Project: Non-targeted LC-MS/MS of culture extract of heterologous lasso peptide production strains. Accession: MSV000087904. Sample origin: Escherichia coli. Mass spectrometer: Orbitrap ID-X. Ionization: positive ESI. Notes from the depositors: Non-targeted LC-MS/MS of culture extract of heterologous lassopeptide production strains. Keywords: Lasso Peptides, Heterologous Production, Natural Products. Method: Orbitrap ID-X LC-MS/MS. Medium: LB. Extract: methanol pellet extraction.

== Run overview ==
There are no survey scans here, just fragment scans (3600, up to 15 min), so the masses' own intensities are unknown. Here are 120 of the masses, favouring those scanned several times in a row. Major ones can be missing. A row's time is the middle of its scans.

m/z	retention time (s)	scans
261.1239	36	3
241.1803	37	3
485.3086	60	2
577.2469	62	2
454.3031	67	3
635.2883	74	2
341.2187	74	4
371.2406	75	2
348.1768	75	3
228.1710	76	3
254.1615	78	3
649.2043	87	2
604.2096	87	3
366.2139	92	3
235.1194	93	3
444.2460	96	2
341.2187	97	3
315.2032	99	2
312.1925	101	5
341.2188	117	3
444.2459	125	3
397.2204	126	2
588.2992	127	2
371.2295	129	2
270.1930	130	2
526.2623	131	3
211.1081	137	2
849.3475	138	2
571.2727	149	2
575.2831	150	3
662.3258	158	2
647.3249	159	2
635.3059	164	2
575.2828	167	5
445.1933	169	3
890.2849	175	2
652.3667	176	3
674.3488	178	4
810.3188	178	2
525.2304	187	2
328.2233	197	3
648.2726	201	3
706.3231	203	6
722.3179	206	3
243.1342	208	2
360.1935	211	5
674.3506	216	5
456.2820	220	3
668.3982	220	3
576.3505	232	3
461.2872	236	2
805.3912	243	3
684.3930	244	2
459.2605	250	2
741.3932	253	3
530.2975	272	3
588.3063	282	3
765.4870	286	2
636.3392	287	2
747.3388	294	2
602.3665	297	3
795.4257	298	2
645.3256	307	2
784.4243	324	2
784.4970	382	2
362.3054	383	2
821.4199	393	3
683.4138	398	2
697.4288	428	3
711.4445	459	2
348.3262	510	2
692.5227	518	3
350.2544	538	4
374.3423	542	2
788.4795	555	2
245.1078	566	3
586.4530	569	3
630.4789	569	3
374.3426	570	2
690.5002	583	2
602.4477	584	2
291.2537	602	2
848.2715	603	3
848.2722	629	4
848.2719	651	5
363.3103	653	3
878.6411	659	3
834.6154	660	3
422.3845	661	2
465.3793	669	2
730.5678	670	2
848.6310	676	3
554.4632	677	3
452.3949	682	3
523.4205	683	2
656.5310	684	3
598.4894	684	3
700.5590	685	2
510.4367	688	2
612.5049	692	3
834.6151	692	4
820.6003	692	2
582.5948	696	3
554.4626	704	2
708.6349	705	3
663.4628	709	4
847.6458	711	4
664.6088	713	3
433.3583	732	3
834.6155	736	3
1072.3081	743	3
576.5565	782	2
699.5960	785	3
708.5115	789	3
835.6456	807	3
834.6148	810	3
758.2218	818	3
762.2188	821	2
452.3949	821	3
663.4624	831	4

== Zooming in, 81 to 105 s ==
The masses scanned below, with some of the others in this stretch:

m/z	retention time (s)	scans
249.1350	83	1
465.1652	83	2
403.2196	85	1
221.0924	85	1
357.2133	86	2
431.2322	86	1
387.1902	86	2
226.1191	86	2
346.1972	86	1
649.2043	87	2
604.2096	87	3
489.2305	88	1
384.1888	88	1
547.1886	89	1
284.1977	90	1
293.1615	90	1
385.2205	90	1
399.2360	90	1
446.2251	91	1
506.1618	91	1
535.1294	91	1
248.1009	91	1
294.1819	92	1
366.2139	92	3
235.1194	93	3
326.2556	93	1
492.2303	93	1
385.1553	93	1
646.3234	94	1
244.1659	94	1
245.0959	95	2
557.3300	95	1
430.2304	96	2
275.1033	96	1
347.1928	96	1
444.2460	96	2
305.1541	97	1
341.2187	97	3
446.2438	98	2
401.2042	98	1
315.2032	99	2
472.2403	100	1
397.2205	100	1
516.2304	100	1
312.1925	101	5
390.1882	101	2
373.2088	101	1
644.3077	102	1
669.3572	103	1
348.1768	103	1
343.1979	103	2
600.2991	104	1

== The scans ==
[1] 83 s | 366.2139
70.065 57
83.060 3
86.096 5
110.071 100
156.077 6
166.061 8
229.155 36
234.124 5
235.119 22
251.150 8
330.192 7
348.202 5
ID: Likely formula C17H27N5O4 ([M+H]+, ion C17H28N5O4+).
Candidates for C17H27N5O4 [M+H]+, with the chance of each: CC(C)CC(NC(=O)C1CCCN1C(=O)C(N)Cc1cnc[nH]1)C(=O)O, p=0.28; CCC(C)C(NC(=O)C1CCCN1C(=O)C(N)Cc1cnc[nH]1)C(=O)O, p=0.17; other, p=0.55
Peaks: 348.202 C17H26N5O3+ (H2O lost); 330.192 C17H24N5O2+ (2 H2O lost); 251.150 C12H19N4O2+; 235.119 C11H15N4O2+; 234.124 C12H16N3O2+; 229.155 C11H21N2O3+; 166.061 C7H8N3O2+; 156.077 C6H10N3O2+; 110.071 C5H8N3+; 86.096 C5H12N+; 70.065 C4H8N+

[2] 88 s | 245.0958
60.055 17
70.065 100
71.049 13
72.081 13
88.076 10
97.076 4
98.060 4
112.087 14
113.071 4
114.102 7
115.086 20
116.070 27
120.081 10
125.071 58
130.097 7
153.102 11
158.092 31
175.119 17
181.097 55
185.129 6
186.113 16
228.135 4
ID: Tentatively Cyclo(L-Pro-OMet), C[S+]([O-])CCC1NC(=O)C2CCCN2C1=O or a related isomer (C10H16N2O3S, [M+H]+). Class: Carboxylic acids and derivatives. This scan alone may not settle the call.
Peaks: 186.113 C9H16NO3+ (CHNS lost); 185.129 C9H17N2O2+ (COS lost); 181.097 C9H13N2O2+ (CH4OS lost); 153.102 C8H13N2O+ (C2H4O2S lost); 125.071 C6H9N2O+; 120.081 C8H10N+; 116.070 C5H10NO2+; 115.086 C5H11N2O+; 113.071 C5H9N2O+; 98.060 C5H8NO+; 97.076 C5H9N2+; 88.076 C4H10NO+; 72.081 C4H10N+; 71.049 C4H7O+; 70.065 C4H8N+

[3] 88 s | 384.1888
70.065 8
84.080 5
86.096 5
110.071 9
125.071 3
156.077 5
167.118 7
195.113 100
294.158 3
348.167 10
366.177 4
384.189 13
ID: Ion formula probably C16H26N5O6+. Another ion of the same compound would help confirm this.
Peaks: 384.189 C16H26N5O6+ (precursor); 348.167 C16H22N5O4+ (2 H2O lost); 195.113 C10H15N2O2+; 167.118 C9H15N2O+; 156.077 C6H10N3O2+; 110.071 C5H8N3+; 86.096 C5H12N+; 84.080 C5H10N+; 70.065 C4H8N+

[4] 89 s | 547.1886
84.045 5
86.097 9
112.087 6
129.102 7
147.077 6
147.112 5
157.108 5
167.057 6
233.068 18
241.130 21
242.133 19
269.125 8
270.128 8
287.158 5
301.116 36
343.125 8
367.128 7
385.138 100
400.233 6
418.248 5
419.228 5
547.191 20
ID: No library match. No confident formula. Small ions: 129.102 C6H13N2O+, 112.087 C5H10N3+, 86.097 C5H12N+, 84.045 C4H6NO+.

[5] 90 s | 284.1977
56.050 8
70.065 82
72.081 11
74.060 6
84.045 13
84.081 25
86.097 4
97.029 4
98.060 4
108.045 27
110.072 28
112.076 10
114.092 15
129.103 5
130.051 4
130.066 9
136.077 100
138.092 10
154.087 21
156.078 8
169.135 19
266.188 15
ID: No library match. No confident formula. Small ions: 112.076 C6H10NO+, 108.045 C6H6NO+, 84.081 C5H10N+, 84.045 C4H6NO+, 74.060 C3H8NO+, 72.081 C4H10N+, 70.065 C4H8N+, 56.050 C3H6N+.

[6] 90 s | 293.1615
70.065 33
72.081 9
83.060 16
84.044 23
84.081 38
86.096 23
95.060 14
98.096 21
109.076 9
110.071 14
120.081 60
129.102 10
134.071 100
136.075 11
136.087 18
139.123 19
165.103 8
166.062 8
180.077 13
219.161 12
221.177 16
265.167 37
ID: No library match. Candidate ion formulas, none certain: C14H21N4O3+ 0.47. Neutral losses: CO to 265.167, C2H2O3 to 219.161. Small ions: 165.103 C9H13N2O+, 139.123 C8H15N2+, 136.075 C8H10NO+, 134.071 C7H8N3+, 129.102 C6H13N2O+, 120.081 C8H10N+, 110.071 C5H8N3+, 109.076 C6H9N2+, 98.096 C6H12N+, 95.060 C5H7N2+, 86.096 C5H12N+, 84.081 C5H10N+, 84.044 C4H6NO+, 83.060 C4H7N2+, 72.081 C4H10N+, 70.065 C4H8N+.

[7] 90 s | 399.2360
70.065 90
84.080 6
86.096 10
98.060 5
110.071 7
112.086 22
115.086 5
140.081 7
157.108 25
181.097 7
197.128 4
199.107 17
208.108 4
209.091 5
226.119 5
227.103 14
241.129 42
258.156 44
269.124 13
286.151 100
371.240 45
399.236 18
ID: Ion formula probably C17H31N6O5+.
Peaks: 399.236 C17H31N6O5+ (precursor); 371.240 C16H31N6O4+ (CO lost); 286.151 C11H20N5O4+; 269.124 C11H17N4O4+; 258.156 C10H20N5O3+; 241.129 C10H17N4O3+; 227.103 C10H15N2O4+; 226.119 C10H16N3O3+; 208.108 C10H14N3O2+; 199.107 C9H15N2O3+; 197.128 C10H17N2O2+; 181.097 C9H13N2O2+; 157.108 C6H13N4O+; 140.081 C6H10N3O+; 115.086 C5H11N2O+; 112.086 C5H10N3+; 110.071 C5H8N3+; 98.060 C5H8NO+; 86.096 C5H12N+; 84.080 C5H10N+; 70.065 C4H8N+

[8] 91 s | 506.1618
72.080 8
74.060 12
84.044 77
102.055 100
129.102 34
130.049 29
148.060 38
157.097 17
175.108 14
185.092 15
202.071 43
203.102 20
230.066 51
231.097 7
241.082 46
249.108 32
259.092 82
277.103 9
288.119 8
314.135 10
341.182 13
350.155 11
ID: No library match. Candidate ion formulas, none certain: C19H28N3O13+ 0.28. Small ions: 130.049 C5H8NO3+, 102.055 C4H8NO2+, 84.044 C4H6NO+, 74.060 C3H8NO+, 72.080 C4H10N+.

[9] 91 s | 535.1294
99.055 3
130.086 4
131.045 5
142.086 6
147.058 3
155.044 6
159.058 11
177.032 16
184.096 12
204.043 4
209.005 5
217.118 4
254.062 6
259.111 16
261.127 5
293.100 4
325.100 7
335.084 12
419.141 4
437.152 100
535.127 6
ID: Likely formula C16H31N4O10PS2 ([M+H]+, ion C16H32N4O10PS2+). Class: Carboxylic acids and derivatives.
Peaks: 535.127 C16H32N4O10PS2+ (precursor); 437.152 C16H29N4O6S2+ (H3PO4 lost); 204.043 C6H10N3O3S+; 184.096 C9H14NO3+; 159.058 C6H11N2OS+; 155.044 C6H7N2O3+; 142.086 C7H12NO2+; 131.045 C4H7N2O3+

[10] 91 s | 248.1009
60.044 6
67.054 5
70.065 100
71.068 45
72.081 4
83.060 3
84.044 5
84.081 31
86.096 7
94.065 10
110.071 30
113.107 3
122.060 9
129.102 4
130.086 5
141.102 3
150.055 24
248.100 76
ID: Likely formula C10H15N3O3 ([M+Na]+, ion C10H15N3NaO3+). Class: Carboxylic acids and derivatives. Another ion of the same compound would help confirm this.
Peaks: 248.100 C10H15N3NaO3+ (precursor); 150.055 C8H8NO2+ (C2H7N2NaO lost); 130.086 C6H12NO2+; 129.102 C6H13N2O+; 122.060 C7H8NO+; 110.071 C5H8N3+; 94.065 C6H8N+; 86.096 C5H12N+; 84.081 C5H10N+; 84.044 C4H6NO+; 70.065 C4H8N+; 67.054 C5H7+; 60.044 C2H6NO+

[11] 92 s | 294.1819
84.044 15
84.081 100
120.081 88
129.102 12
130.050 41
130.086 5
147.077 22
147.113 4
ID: Tentatively phenylalanyllysine, NCCCCC(NC(=O)C(N)Cc1ccccc1)C(=O)O or a related isomer (C15H23N3O3, [M+H]+). Class: Carboxylic acids and derivatives.
Candidates for C15H23N3O3 [M+H]+, with the chance of each: phenylalanyllysine, NCCCCC(NC(=O)C(N)Cc1ccccc1)C(=O)O, p=0.39; Lysylphenylalanine, NCCCCC(N)C(=O)NC(Cc1ccccc1)C(=O)O, p=0.25; NC(CCCCNC(=O)C(N)Cc1ccccc1)C(=O)O, p=0.03; other, p=0.33
Peaks: 147.113 C6H15N2O2+; 147.077 C5H11N2O3+; 130.086 C6H12NO2+; 130.050 C5H8NO3+; 129.102 C6H13N2O+; 120.081 C8H10N+; 84.081 C5H10N+; 84.044 C4H6NO+

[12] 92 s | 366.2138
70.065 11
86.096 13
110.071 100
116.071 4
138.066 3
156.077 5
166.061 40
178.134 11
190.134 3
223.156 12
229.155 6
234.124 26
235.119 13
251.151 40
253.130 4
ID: Tentatively CC(C)CC(N)C(=O)NC(Cc1cnc[nH]1)C(=O)N1CCCC1C(=O)O or a related isomer (C17H27N5O4, [M+H]+).
Candidates for C17H27N5O4 [M+H]+, with the chance of each: CC(C)CC(N)C(=O)NC(Cc1cnc[nH]1)C(=O)N1CCCC1C(=O)O, p=0.37; CCC(C)C(N)C(=O)NC(Cc1cnc[nH]1)C(=O)N1CCCC1C(=O)O, p=0.17; other, p=0.46
Peaks: 251.151 C12H19N4O2+; 235.119 C11H15N4O2+; 234.124 C12H16N3O2+; 229.155 C11H21N2O3+; 223.156 C11H19N4O+; 178.134 C10H16N3+; 166.061 C7H8N3O2+; 156.077 C6H10N3O2+; 110.071 C5H8N3+; 86.096 C5H12N+; 70.065 C4H8N+

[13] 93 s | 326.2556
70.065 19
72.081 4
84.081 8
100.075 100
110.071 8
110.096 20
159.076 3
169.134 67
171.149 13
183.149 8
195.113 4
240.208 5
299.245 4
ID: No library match. Candidate ion formulas, none certain: C16H32N5O2+ 0.30. Small ions: 171.149 C9H19N2O+, 169.134 C9H17N2O+, 110.096 C7H12N+, 110.071 C5H8N3+, 100.075 C5H10NO+, 84.081 C5H10N+, 70.065 C4H8N+.

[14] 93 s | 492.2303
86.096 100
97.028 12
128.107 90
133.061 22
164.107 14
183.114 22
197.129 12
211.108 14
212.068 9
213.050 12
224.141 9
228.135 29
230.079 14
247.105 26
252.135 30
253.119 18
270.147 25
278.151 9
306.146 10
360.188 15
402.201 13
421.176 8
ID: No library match. No confident formula. Neutral losses: C5H8O4 to 360.188. Small ions: 164.107 C10H14NO+, 128.107 C7H14NO+, 97.028 C5H5O2+, 86.096 C5H12N+.

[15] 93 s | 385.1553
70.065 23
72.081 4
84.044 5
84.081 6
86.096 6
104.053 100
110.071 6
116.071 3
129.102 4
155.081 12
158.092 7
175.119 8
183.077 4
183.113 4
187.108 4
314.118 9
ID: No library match. No confident formula. Small ions: 158.092 C6H12N3O2+, 155.081 C7H11N2O2+, 110.071 C5H8N3+, 86.096 C5H12N+, 84.081 C5H10N+, 84.044 C4H6NO+, 70.065 C4H8N+.

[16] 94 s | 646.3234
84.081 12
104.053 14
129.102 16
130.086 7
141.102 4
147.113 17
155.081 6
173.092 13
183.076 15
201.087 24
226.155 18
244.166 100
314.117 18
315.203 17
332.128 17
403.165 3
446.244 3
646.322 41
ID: [M+H]+ of C27H47N7O9S; probably CSCCC(NC(=O)C(C)NC(=O)C(N)CCC(=O)O)C(=O)NC(C)C(=O)N1CCCC1C(=O)NC(CCCCN)C(=O)O or a near isomer. Class: Polypeptides.
Peaks: 646.322 C27H48N7O9S+ (precursor); 315.203 C14H27N4O4+; 244.166 C11H22N3O3+; 226.155 C11H20N3O2+; 201.087 C8H13N2O4+; 183.076 C8H11N2O3+; 173.092 C7H13N2O3+; 155.081 C7H11N2O2+; 147.113 C6H15N2O2+; 141.102 C7H13N2O+; 130.086 C6H12NO2+; 129.102 C6H13N2O+; 104.053 C4H10NS+; 84.081 C5H10N+

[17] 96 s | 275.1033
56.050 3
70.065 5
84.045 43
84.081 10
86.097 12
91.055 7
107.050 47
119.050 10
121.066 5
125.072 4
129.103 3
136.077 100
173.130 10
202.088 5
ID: Ion formula probably C14H15N2O4+.

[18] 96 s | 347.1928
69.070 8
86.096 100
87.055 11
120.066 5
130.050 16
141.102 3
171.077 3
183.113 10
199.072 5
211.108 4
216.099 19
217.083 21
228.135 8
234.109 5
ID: Tentatively Ile-Asn-Thr, CCC(C)C(N)C(=O)NC(CC(N)=O)C(=O)NC(C(=O)O)C(C)O or a related isomer (C14H26N4O6, [M+H]+). Class: Polypeptides.
Candidates for C14H26N4O6 [M+H]+, with the chance of each: Ile-Asn-Thr, CCC(C)C(N)C(=O)NC(CC(N)=O)C(=O)NC(C(=O)O)C(C)O, p=0.42; Leu-Asn-Thr, CC(C)CC(N)C(=O)NC(CC(N)=O)C(=O)NC(C(=O)O)C(C)O, p=0.07; other, p=0.51
Peaks: 234.109 C8H16N3O5+; 217.083 C8H13N2O5+; 216.099 C8H14N3O4+; 211.108 C10H15N2O3+; 199.072 C8H11N2O4+; 183.113 C9H15N2O2+; 130.050 C5H8NO3+; 120.066 C4H10NO3+; 87.055 C3H7N2O+; 86.096 C5H12N+; 69.070 C5H9+

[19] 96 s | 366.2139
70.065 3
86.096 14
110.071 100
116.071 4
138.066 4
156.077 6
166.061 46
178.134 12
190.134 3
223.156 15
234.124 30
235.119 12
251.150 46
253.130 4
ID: Tentatively CC(C)CC(N)C(=O)NC(Cc1cnc[nH]1)C(=O)N1CCCC1C(=O)O or a related isomer (C17H27N5O4, [M+H]+).
Candidates for C17H27N5O4 [M+H]+, with the chance of each: CC(C)CC(N)C(=O)NC(Cc1cnc[nH]1)C(=O)N1CCCC1C(=O)O, p=0.28; CCC(C)C(N)C(=O)NC(Cc1cnc[nH]1)C(=O)N1CCCC1C(=O)O, p=0.11; other, p=0.61
Peaks: 253.130 C11H17N4O3+; 251.150 C12H19N4O2+; 235.119 C11H15N4O2+; 234.124 C12H16N3O2+; 223.156 C11H19N4O+; 178.134 C10H16N3+; 166.061 C7H8N3O2+; 156.077 C6H10N3O2+; 116.071 C5H10NO2+; 110.071 C5H8N3+; 86.096 C5H12N+

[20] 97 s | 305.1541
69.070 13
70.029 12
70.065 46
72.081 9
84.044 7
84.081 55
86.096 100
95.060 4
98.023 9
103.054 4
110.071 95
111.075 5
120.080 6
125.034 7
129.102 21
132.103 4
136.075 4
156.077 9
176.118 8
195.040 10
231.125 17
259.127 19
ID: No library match. No confident formula. Small ions: 129.102 C6H13N2O+, 120.080 C8H10N+, 110.071 C5H8N3+, 98.023 C4H4NO2+, 86.096 C5H12N+, 84.081 C5H10N+, 84.044 C4H6NO+, 72.081 C4H10N+, 70.065 C4H8N+, 70.029 C3H4NO+, 69.070 C5H9+.

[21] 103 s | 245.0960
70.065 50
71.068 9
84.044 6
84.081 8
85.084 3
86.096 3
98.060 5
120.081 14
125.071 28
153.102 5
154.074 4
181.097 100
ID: Tentatively Cyclo(L-Pro-OMet), C[S+]([O-])CCC1NC(=O)C2CCCN2C1=O or a related isomer (C10H16N2O3S, [M+H]+). Class: Carboxylic acids and derivatives. This scan alone may not settle the call.
Peaks: 181.097 C9H13N2O2+ (CH4OS lost); 153.102 C8H13N2O+ (C2H4O2S lost); 125.071 C6H9N2O+; 120.081 C8H10N+; 98.060 C5H8NO+; 84.081 C5H10N+; 84.044 C4H6NO+; 70.065 C4H8N+

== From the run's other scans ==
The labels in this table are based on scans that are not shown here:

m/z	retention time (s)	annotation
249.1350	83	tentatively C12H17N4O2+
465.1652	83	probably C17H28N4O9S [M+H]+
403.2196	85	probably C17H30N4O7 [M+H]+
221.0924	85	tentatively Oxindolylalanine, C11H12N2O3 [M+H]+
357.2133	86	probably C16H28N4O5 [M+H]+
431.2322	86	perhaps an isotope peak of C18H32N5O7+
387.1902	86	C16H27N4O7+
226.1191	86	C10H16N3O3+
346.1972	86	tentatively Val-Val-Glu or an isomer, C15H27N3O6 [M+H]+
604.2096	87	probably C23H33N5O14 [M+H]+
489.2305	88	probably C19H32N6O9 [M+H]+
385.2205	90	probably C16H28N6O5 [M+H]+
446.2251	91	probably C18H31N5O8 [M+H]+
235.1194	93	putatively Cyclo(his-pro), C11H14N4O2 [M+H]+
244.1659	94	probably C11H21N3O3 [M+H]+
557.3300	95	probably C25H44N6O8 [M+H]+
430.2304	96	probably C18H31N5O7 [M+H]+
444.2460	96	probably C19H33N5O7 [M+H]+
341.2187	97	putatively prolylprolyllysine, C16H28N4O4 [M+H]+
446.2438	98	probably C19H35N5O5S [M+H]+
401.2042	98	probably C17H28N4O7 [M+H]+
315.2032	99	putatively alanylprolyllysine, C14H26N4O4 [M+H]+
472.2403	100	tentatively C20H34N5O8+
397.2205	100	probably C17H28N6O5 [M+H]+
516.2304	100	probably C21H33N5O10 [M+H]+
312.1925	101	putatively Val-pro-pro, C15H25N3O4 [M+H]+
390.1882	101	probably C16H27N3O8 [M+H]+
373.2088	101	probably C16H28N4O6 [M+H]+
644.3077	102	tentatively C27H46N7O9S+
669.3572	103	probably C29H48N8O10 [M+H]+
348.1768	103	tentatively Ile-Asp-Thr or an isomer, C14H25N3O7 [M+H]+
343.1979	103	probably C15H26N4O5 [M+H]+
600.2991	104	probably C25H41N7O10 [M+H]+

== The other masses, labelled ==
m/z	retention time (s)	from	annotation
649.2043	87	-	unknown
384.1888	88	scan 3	tentatively C16H26N5O6+
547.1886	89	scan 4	unknown
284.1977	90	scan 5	unknown
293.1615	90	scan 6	unknown
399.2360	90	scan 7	tentatively C17H31N6O5+
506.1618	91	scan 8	unknown
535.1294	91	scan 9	probably C16H31N4O10PS2 [M+H]+
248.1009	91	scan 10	probably C10H15N3O3 [M+Na]+
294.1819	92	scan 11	tentatively phenylalanyllysine or an isomer, C15H23N3O3 [M+H]+
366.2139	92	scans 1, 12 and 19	tentatively CC(C)CC(N)C(=O)NC(Cc1cnc[nH]1)C(=O)N1CCCC1C(=O)O or an isomer, C17H27N5O4 [M+H]+
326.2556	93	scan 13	unknown
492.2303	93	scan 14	unknown
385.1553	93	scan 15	unknown
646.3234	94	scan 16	likely CSCCC(NC(=O)C(C)NC(=O)C(N)CCC(=O)O)C(=O)NC(C)C(=O)N1CCCC1C(=O)NC(CCCCN)C(=O)O or an isomer, C27H47N7O9S [M+H]+
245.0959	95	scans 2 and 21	tentatively Cyclo(L-Pro-OMet) or an isomer, C10H16N2O3S [M+H]+
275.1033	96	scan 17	tentatively C14H15N2O4+
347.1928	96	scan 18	tentatively Ile-Asn-Thr or an isomer, C14H26N4O6 [M+H]+
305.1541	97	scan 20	unknown